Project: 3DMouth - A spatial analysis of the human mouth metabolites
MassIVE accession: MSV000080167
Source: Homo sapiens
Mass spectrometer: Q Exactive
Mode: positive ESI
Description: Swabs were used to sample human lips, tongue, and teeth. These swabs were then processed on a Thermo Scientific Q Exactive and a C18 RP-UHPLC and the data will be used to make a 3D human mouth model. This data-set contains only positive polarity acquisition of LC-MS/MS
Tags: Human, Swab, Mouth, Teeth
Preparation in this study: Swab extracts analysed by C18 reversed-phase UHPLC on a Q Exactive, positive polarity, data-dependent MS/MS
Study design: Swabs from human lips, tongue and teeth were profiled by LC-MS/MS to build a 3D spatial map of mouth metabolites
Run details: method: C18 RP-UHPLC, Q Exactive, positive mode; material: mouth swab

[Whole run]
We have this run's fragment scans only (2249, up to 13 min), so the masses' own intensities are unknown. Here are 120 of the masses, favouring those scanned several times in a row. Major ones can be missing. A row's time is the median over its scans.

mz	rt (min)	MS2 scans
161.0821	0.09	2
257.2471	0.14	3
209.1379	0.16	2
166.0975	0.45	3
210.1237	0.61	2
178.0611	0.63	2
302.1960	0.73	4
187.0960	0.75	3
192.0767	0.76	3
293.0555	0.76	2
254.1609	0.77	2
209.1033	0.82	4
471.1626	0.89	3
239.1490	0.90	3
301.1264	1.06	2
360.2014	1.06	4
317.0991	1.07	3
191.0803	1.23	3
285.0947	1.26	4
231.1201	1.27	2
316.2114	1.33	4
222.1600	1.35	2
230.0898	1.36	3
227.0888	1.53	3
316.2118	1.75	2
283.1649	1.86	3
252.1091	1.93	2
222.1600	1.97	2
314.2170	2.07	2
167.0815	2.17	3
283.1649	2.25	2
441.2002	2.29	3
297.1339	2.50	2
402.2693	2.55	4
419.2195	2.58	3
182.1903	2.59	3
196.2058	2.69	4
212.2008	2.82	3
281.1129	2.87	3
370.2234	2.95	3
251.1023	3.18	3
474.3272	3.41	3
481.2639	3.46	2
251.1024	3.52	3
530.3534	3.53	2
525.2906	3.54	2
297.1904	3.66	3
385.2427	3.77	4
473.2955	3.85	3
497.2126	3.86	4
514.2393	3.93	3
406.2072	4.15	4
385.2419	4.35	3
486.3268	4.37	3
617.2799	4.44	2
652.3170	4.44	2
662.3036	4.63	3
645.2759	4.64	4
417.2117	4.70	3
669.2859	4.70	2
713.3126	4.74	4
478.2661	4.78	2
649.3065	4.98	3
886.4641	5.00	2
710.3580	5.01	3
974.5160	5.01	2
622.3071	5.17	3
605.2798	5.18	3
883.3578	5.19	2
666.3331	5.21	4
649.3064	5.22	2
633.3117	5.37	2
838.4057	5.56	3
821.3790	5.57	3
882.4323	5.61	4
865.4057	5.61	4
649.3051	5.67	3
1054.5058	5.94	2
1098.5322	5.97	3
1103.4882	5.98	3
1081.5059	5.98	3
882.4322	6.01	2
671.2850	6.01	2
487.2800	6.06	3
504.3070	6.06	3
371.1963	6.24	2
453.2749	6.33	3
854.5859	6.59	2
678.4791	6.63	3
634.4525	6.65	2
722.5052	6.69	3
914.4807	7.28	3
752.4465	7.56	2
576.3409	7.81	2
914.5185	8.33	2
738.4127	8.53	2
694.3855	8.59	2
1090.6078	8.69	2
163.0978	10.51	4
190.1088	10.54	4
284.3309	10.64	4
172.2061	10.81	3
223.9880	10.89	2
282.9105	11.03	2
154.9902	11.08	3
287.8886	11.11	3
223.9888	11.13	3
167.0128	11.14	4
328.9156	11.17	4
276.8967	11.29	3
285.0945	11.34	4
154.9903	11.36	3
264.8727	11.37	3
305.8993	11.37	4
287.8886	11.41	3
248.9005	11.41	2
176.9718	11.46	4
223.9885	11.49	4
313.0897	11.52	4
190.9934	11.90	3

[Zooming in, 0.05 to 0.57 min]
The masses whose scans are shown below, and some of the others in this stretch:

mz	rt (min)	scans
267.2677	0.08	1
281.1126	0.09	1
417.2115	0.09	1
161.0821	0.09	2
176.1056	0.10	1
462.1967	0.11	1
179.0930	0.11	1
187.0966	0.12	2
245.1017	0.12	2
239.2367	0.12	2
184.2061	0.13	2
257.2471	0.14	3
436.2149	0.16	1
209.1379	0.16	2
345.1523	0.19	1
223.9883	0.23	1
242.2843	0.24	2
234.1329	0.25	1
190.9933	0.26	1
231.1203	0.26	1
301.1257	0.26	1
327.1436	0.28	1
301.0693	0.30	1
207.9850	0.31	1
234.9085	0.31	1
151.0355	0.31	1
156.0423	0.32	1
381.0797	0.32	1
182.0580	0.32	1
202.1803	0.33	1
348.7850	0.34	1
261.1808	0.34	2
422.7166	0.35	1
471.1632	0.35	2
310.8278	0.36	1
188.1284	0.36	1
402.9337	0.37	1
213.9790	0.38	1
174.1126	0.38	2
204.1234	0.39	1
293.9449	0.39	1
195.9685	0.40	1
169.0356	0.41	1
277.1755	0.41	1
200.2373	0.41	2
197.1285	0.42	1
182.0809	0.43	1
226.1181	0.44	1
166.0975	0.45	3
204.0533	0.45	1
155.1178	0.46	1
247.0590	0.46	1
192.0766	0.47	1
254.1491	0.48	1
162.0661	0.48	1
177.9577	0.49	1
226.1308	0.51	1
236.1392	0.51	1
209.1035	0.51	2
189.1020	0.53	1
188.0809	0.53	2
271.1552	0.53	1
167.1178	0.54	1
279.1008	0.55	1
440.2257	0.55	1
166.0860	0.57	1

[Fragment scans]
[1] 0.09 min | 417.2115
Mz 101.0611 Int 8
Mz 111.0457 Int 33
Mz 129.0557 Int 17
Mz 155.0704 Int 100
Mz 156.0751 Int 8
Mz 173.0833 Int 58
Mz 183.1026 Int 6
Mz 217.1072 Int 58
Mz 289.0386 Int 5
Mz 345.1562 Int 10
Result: C20H33O9+; most likely C20H32O9 as [M+H]+. No structure assigned.
Chance of each structure for C20H32O9 [M+H]+: O=C1CCCCC(=O)OCCOCCOC(=O)CCCCC(=O)OCCCCO1 (in silico) 0.12; CC1CCOC(=O)CCCCC(=O)OCCOCCOC(=O)CCCCC(=O)O1 (in silico) 0.03; other 0.85
Peak assignments: 345.1562 = C16H25O8+ loss of C4H8O; 217.1072 = C10H17O5+; 183.1026 = C10H15O3+; 129.0557 = C6H9O3+; 111.0457 = C6H7O2+; 101.0611 = C5H9O2+

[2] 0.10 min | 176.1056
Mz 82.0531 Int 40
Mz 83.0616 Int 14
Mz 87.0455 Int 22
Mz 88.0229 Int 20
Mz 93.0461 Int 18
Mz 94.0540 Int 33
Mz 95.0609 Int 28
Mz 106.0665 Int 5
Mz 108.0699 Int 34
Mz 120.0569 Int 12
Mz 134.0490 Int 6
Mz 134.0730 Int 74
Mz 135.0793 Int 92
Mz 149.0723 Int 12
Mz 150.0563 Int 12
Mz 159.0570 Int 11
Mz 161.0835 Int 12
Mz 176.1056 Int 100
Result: Small ions: 106.0665 C7H8N+, 87.0455 C4H7O2+, 83.0616 C4H7N2+.

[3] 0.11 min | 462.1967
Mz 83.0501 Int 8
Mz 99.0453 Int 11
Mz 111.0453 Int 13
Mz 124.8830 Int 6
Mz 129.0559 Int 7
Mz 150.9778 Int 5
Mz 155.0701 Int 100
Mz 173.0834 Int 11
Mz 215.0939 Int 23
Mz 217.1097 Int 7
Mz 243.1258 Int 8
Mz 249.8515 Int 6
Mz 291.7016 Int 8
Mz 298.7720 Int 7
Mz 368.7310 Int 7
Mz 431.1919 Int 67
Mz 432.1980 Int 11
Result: Small ions: 111.0453 C6H7O2+, 99.0453 C5H7O2+, 83.0501 C5H7O+. Tentative formulas, best first: C20H32NO11+, score 0.34.

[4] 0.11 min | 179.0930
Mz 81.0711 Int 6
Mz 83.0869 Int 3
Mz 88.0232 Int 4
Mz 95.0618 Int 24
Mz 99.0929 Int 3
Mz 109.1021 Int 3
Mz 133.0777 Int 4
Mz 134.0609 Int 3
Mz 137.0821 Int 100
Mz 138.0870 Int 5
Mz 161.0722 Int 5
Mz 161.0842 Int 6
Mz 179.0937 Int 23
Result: C8H11N4O+; most likely C8H10N4O as [M+H]+. No structure assigned.
Peak assignments: 179.0937 = C8H11N4O+ (precursor); 137.0821 = C6H9N4+ loss of C2H2O; 95.0618 = C5H7N2+ loss of C3H4N2O; 81.0711 = C6H9+ loss of C2H2N4O

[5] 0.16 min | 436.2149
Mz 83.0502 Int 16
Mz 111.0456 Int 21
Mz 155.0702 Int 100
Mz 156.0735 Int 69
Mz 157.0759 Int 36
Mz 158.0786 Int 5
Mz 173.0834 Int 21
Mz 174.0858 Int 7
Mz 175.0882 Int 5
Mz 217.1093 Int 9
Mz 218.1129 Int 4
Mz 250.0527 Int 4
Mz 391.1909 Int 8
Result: Likely magnesium adduct ion: MgC16H34N3O9+.

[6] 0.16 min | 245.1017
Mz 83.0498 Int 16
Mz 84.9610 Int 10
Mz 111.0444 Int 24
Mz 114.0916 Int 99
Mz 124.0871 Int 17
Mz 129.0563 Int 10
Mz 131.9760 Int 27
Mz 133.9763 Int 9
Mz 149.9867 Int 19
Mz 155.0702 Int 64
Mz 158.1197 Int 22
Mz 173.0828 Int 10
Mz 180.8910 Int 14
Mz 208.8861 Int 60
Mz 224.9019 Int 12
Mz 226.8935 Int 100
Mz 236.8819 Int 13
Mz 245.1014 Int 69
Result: Tentative composition C10H14N4NaO2+. This scan alone may not settle the call.

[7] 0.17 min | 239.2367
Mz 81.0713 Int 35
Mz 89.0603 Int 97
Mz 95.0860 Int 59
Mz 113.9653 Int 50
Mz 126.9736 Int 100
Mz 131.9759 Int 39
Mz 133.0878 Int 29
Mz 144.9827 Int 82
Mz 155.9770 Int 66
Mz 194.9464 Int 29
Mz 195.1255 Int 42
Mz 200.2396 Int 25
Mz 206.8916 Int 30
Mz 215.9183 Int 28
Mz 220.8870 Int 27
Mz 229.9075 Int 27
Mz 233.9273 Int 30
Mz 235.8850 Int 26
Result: Tentative composition C16H31O+. Much of the strong signal is not assigned to this ion.

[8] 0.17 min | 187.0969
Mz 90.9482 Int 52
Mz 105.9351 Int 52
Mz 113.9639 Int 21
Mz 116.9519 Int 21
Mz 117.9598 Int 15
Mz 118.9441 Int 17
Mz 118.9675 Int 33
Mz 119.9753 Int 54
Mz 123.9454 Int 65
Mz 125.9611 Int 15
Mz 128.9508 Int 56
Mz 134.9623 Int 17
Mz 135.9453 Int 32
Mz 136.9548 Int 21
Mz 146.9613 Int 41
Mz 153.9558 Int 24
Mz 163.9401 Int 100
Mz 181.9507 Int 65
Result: Reads as inorganic or metal-containing ion. This scan alone may not settle the call.

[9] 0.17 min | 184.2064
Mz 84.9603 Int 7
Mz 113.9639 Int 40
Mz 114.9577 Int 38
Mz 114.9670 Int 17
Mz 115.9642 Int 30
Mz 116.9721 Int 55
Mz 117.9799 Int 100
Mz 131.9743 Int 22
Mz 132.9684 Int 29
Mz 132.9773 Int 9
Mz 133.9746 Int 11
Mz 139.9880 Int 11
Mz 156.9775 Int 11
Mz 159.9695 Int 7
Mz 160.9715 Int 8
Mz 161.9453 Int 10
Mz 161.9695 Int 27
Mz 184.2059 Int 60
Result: Tentative composition C12H26N+. This scan alone may not settle the call. Much of the strong signal is not assigned to this ion.

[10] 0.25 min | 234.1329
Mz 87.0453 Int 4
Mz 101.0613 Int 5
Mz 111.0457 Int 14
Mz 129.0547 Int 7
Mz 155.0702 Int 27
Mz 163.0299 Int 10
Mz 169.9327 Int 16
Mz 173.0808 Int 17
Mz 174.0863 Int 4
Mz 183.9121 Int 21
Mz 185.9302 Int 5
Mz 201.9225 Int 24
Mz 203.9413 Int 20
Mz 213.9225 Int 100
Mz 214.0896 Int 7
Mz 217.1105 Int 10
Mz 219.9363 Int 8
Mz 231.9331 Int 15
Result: Tentative composition C10H20NO5+. Much of the strong signal is not assigned to this ion.

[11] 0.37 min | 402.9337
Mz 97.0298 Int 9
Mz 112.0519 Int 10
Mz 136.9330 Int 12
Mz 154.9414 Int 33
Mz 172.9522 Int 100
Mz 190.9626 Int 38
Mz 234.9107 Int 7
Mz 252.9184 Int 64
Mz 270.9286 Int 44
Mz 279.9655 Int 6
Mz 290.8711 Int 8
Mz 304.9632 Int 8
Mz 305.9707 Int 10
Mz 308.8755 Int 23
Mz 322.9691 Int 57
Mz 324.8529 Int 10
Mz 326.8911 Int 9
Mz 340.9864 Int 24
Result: Precursor loses HPO3 to 322.9691. Small ions: 97.0298 C5H5O2+.

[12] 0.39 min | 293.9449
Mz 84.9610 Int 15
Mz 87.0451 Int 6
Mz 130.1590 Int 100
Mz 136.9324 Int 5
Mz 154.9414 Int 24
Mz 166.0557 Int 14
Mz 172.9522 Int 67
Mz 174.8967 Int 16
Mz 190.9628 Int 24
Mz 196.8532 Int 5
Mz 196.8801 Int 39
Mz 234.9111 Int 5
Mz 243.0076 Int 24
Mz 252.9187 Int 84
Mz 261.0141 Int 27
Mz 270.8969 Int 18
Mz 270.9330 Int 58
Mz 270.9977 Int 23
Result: Reads as inorganic or metal-containing ion.

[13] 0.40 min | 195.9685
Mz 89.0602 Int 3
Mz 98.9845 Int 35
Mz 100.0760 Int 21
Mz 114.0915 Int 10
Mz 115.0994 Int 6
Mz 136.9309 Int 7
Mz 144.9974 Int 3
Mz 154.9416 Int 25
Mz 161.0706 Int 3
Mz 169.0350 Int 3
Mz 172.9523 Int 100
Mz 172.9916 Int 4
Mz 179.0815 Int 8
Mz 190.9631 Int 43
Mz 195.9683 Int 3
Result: Reads as inorganic or metal-containing ion.

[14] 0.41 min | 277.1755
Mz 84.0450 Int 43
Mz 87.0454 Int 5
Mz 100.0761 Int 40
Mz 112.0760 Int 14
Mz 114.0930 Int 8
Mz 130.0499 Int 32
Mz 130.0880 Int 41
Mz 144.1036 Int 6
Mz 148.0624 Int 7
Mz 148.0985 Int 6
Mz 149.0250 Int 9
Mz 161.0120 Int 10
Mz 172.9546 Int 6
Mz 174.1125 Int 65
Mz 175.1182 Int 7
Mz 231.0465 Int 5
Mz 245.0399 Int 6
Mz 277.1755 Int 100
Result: C12H25N2O5+; most likely C12H24N2O5 as [M+H]+. No structure assigned. Likely class: Oxazinanes. This scan alone may not settle the call.
Chance of each structure for C12H24N2O5 [M+H]+: [O-][N+]1(CCOCC[N+]2([O-])CCOCC2)CCOCC1 (in silico) 0.13; 4-[2-(2-morpholin-4-yloxyethoxy)ethoxy]morpholine, C(CON1CCOCC1)OCCON1CCOCC1 0.03; other 0.84
Peak assignments: 277.1755 = C12H25N2O5+ (precursor); 174.1125 = C8H16NO3+; 149.0250 = C8H5O3+; 148.0985 = C6H14NO3+; 144.1036 = C7H14NO2+; 130.0499 = C5H8NO3+; 112.0760 = C6H10NO+; 100.0761 = C5H10NO+; 87.0454 = C4H7O2+; 84.0450 = C4H6NO+

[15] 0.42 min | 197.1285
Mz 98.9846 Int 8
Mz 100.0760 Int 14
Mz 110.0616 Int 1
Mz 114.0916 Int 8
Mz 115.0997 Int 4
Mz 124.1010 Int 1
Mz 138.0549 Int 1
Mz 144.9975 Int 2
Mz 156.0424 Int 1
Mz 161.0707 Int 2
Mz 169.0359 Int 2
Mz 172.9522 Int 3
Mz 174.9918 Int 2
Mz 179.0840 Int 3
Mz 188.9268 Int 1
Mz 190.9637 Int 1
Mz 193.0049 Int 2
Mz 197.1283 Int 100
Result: Tentative composition C10H17N2O2+.
Peak assignments: 197.1283 = C10H17N2O2+ (precursor); 138.0549 = C7H8NO2+ loss of C3H9N; 114.0916 = C6H12NO+ loss of C4H5NO; 110.0616 = C6H8NO+ loss of C4H9NO; 100.0760 = C5H10NO+ loss of C5H7NO

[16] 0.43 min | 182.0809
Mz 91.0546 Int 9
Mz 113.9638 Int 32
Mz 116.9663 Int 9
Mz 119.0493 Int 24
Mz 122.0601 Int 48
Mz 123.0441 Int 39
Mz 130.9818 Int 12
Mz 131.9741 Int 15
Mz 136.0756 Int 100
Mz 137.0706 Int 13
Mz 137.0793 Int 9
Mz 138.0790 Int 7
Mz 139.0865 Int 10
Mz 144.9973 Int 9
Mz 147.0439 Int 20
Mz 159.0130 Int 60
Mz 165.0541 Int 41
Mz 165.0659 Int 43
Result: Tentatively Tyrosine, NC(Cc1ccc(O)cc1)C(=O)O (C9H11NO3, [M+H]+).
Chance of each structure for C9H11NO3 [M+H]+: Tyrosine, NC(Cc1ccc(O)cc1)C(=O)O 0.56; o-Tyrosine, NC(Cc1ccccc1O)C(=O)O 0.05; other 0.39
Peak assignments: 165.0541 = C9H9O3+ loss of NH3; 147.0439 = C9H7O2+ loss of H2O + NH3; 136.0756 = C8H10NO+ loss of CH2O2; 123.0441 = C7H7O2+ loss of C2H5NO; 122.0601 = C7H8NO+ loss of C2H4O2; 119.0493 = C8H7O+ loss of CH5NO2; 91.0546 = C7H7+ loss of C2H5NO3

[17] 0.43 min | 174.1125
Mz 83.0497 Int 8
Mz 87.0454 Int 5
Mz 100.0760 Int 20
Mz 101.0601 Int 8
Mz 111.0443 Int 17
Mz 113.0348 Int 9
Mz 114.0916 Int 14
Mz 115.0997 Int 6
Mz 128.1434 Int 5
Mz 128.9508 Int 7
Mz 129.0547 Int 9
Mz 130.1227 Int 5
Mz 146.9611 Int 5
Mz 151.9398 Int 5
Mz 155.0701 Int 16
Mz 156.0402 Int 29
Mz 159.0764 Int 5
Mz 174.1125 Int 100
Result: C8H16NO3+; most likely C8H15NO3 as [M+H]+. No structure assigned.
Peak assignments: 174.1125 = C8H16NO3+ (precursor); 130.1227 = C7H16NO+ loss of CO2; 129.0547 = C6H9O3+ loss of C2H7N; 114.0916 = C6H12NO+ loss of C2H4O2; 111.0443 = C6H7O2+; 101.0601 = C5H9O2+ loss of C3H7NO; 100.0760 = C5H10NO+ loss of C3H6O2; 87.0454 = C4H7O2+ loss of C4H9NO; 83.0497 = C5H7O+ loss of C3H9NO2

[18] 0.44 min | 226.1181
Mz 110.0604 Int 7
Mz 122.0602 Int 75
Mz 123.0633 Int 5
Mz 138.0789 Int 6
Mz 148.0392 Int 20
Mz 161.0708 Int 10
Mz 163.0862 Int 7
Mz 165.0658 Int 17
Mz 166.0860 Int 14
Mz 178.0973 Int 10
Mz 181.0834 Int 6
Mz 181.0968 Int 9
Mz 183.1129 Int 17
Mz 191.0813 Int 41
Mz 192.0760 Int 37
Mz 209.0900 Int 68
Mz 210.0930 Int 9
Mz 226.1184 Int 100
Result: Precursor loses H2O + NH3 to 191.0813, HNCO to 183.1129, CH3NO to 181.0968.

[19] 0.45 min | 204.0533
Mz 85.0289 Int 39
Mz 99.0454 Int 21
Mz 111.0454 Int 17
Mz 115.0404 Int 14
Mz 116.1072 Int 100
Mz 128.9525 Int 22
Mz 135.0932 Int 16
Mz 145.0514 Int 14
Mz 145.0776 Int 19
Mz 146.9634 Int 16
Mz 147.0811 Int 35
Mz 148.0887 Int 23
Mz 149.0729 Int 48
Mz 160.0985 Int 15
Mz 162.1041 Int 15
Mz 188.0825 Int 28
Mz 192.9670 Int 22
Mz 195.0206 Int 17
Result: Tentative composition C8H11KN3O+. Another ion of the same compound would help confirm this. Much of the strong signal is not assigned to this ion.

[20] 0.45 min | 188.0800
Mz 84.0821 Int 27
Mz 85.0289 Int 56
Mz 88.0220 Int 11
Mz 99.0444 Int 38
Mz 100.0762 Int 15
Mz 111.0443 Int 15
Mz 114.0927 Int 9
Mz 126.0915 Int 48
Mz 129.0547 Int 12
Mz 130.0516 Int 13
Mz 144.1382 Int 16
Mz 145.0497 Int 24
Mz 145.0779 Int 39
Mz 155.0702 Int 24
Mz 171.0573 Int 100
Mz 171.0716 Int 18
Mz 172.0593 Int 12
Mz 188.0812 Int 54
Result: Tentative composition C8H11N3NaO+. Another ion of the same compound would help confirm this.

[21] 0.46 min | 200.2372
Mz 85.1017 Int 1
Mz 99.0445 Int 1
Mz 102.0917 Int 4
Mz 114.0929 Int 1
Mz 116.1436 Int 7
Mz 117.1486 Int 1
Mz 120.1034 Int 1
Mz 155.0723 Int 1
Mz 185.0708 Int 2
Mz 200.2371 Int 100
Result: The ion is C13H30N+.

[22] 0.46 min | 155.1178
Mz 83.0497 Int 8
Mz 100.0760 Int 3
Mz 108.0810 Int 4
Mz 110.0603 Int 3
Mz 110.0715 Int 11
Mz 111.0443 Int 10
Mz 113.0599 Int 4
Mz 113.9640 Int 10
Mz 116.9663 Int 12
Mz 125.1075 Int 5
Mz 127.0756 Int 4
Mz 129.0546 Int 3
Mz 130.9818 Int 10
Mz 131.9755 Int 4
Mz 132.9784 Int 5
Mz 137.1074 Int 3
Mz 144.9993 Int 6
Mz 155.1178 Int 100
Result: C8H15N2O+; most likely C8H14N2O as [M+H]+. No structure assigned.

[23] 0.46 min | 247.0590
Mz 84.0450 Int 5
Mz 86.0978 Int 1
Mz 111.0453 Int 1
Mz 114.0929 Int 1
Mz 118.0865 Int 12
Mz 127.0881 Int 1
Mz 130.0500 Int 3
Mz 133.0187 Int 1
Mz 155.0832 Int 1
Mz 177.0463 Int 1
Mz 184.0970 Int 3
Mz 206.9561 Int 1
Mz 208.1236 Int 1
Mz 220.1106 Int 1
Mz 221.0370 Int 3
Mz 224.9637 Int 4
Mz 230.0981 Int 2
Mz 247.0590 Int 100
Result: Tentative composition C9H12KN4O2+. Another ion of the same compound would help confirm this.

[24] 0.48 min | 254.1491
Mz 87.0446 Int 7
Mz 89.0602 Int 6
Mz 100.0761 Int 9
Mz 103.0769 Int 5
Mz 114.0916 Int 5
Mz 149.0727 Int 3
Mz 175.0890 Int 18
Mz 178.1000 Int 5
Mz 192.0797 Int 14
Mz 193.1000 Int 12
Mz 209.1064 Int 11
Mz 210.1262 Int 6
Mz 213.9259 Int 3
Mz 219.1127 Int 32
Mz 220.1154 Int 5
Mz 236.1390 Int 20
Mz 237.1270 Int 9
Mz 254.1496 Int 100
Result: Precursor loses H2O to 236.1390, H2O + NH3 to 219.1127. Small ions: 103.0769 C5H11O2+, 89.0602 C4H9O2+, 87.0446 C4H7O2+. Possible markers: 89.0602 (polyethylene glycol unit).

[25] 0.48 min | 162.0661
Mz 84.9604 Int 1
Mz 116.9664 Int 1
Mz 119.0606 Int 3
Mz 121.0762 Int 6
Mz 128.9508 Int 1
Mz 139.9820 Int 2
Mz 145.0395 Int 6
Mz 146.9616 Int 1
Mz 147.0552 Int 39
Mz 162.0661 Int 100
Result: The ion is C8H8N3O+. This scan alone may not settle the call.

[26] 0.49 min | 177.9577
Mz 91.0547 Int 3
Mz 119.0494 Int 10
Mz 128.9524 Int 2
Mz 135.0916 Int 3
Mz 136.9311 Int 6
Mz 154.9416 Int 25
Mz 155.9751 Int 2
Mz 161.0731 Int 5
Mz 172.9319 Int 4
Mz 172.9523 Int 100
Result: Reads as inorganic or metal-containing ion.

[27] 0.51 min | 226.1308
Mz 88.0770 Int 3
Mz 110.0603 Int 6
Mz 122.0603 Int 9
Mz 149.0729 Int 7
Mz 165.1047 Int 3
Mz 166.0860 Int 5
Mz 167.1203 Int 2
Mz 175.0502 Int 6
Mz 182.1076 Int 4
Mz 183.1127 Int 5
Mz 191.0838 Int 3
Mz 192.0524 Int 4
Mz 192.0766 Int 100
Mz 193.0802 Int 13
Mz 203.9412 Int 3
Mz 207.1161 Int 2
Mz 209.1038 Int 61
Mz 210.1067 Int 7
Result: Tentative composition C9H16N5O2+. Much of the strong signal is not assigned to this ion.

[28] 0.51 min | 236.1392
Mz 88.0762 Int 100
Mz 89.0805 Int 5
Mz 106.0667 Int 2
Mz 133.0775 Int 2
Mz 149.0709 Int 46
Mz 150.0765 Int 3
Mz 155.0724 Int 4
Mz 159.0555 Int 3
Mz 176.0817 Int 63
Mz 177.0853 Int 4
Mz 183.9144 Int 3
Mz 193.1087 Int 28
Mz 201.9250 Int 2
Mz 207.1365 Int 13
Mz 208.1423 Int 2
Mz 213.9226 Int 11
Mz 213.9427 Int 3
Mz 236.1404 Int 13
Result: The ion is C12H18N3O2+. This scan alone may not settle the call.
Peak assignments: 236.1404 = C12H18N3O2+ (precursor); 176.0817 = C9H10N3O+ loss of C3H8O; 149.0709 = C8H9N2O+ loss of C4H9NO; 88.0762 = C4H10NO+

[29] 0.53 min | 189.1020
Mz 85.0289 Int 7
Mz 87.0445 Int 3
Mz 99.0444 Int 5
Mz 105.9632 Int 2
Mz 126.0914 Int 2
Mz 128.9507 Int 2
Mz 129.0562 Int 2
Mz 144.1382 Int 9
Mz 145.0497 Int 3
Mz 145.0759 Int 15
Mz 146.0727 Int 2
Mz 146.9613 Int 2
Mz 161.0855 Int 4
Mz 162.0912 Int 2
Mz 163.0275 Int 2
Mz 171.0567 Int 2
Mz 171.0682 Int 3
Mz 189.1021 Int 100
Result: C11H13N2O+; most likely C11H12N2O as [M+H]+. No structure assigned.

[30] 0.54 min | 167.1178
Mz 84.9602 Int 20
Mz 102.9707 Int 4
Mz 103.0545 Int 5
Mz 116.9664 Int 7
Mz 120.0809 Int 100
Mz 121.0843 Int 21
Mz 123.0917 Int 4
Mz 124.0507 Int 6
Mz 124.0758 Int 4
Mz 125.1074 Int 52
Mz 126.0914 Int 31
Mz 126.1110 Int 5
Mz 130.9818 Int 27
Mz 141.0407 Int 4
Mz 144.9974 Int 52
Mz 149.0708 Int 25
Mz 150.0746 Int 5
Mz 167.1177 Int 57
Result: Tentative composition C9H15N2O+.
Peak assignments: 167.1177 = C9H15N2O+ (precursor); 126.0914 = C7H12NO+ loss of C2H3N; 125.1074 = C7H13N2+ loss of C2H2O; 124.0758 = C7H10NO+ loss of C2H5N; 120.0809 = C8H10N+ loss of CH5NO; 103.0545 = C8H7+

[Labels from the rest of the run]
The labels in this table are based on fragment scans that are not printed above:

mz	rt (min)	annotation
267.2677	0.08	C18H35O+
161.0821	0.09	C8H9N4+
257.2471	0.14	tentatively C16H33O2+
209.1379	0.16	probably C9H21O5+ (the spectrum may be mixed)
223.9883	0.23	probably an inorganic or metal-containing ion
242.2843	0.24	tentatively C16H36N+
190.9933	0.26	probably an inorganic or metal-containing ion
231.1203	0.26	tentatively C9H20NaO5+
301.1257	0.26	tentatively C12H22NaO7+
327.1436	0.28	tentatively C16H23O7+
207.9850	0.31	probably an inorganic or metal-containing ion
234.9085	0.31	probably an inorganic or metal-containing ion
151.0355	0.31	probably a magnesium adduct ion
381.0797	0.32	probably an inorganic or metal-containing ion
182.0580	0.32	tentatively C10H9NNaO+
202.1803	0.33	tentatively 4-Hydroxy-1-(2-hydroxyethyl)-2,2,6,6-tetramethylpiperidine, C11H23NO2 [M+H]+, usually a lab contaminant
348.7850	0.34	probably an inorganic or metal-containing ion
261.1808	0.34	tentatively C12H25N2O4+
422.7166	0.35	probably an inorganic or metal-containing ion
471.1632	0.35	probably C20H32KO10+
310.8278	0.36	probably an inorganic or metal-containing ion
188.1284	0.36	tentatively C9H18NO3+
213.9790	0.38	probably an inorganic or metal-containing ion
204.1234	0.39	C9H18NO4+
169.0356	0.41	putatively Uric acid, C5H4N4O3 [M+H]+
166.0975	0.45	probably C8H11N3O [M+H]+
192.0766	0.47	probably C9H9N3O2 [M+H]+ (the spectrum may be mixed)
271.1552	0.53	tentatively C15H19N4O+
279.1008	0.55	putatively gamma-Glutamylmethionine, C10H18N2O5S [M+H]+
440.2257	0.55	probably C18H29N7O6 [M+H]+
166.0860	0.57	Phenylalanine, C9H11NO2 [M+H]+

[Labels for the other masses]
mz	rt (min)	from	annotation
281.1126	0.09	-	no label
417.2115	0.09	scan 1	probably C20H32O9 [M+H]+
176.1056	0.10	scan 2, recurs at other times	no label (perhaps background, or a peak's tail)
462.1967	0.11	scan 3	no label
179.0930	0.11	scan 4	probably C8H10N4O [M+H]+
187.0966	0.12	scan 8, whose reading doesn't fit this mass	no label
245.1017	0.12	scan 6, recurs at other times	tentatively C10H14N4NaO2+ (perhaps background, or a peak's tail)
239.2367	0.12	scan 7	tentatively C16H31O+ (the spectrum may be mixed)
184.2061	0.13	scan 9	tentatively C12H26N+ (the spectrum may be mixed)
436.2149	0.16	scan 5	probably a magnesium adduct ion
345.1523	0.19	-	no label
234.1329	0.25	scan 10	tentatively C10H20NO5+ (the spectrum may be mixed)
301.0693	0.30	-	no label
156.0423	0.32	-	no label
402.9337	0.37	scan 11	no label
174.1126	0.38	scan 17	probably C8H15NO3 [M+H]+
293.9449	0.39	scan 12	probably an inorganic or metal-containing ion
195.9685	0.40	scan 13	probably an inorganic or metal-containing ion
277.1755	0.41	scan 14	probably C12H24N2O5 [M+H]+
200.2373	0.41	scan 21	probably C13H30N+
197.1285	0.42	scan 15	tentatively C10H17N2O2+
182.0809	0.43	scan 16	tentatively Tyrosine, C9H11NO3 [M+H]+
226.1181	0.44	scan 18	no label
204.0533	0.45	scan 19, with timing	probably [M+K]+ of the molecule that gives 166.0975 (C8H11N3O)
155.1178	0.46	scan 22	probably C8H14N2O [M+H]+
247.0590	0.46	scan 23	tentatively C9H12KN4O2+
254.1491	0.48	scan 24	no label
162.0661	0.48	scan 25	probably C8H8N3O+
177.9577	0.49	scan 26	probably an inorganic or metal-containing ion
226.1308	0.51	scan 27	tentatively C9H16N5O2+ (the spectrum may be mixed)
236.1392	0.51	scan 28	probably C12H18N3O2+
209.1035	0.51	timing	probably [M+NH4]+ of the molecule that gives 192.0766 (C9H9N3O2)
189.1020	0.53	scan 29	probably C11H12N2O [M+H]+
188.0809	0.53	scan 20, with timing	probably [M+Na]+ of the molecule that gives 166.0975 (C8H11N3O)
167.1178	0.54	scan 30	tentatively C9H15N2O+

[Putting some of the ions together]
- At 0.45 min, 3 masses probably come from one molecule, C8H11N3O: 166.0975 [M+H]+, 188.0809 [M+Na]+ and 204.0533 [M+K]+.
- At 0.47 min, 2 masses probably come from one molecule, C9H9N3O2: 192.0766 [M+H]+ and 209.1035 [M+NH4]+.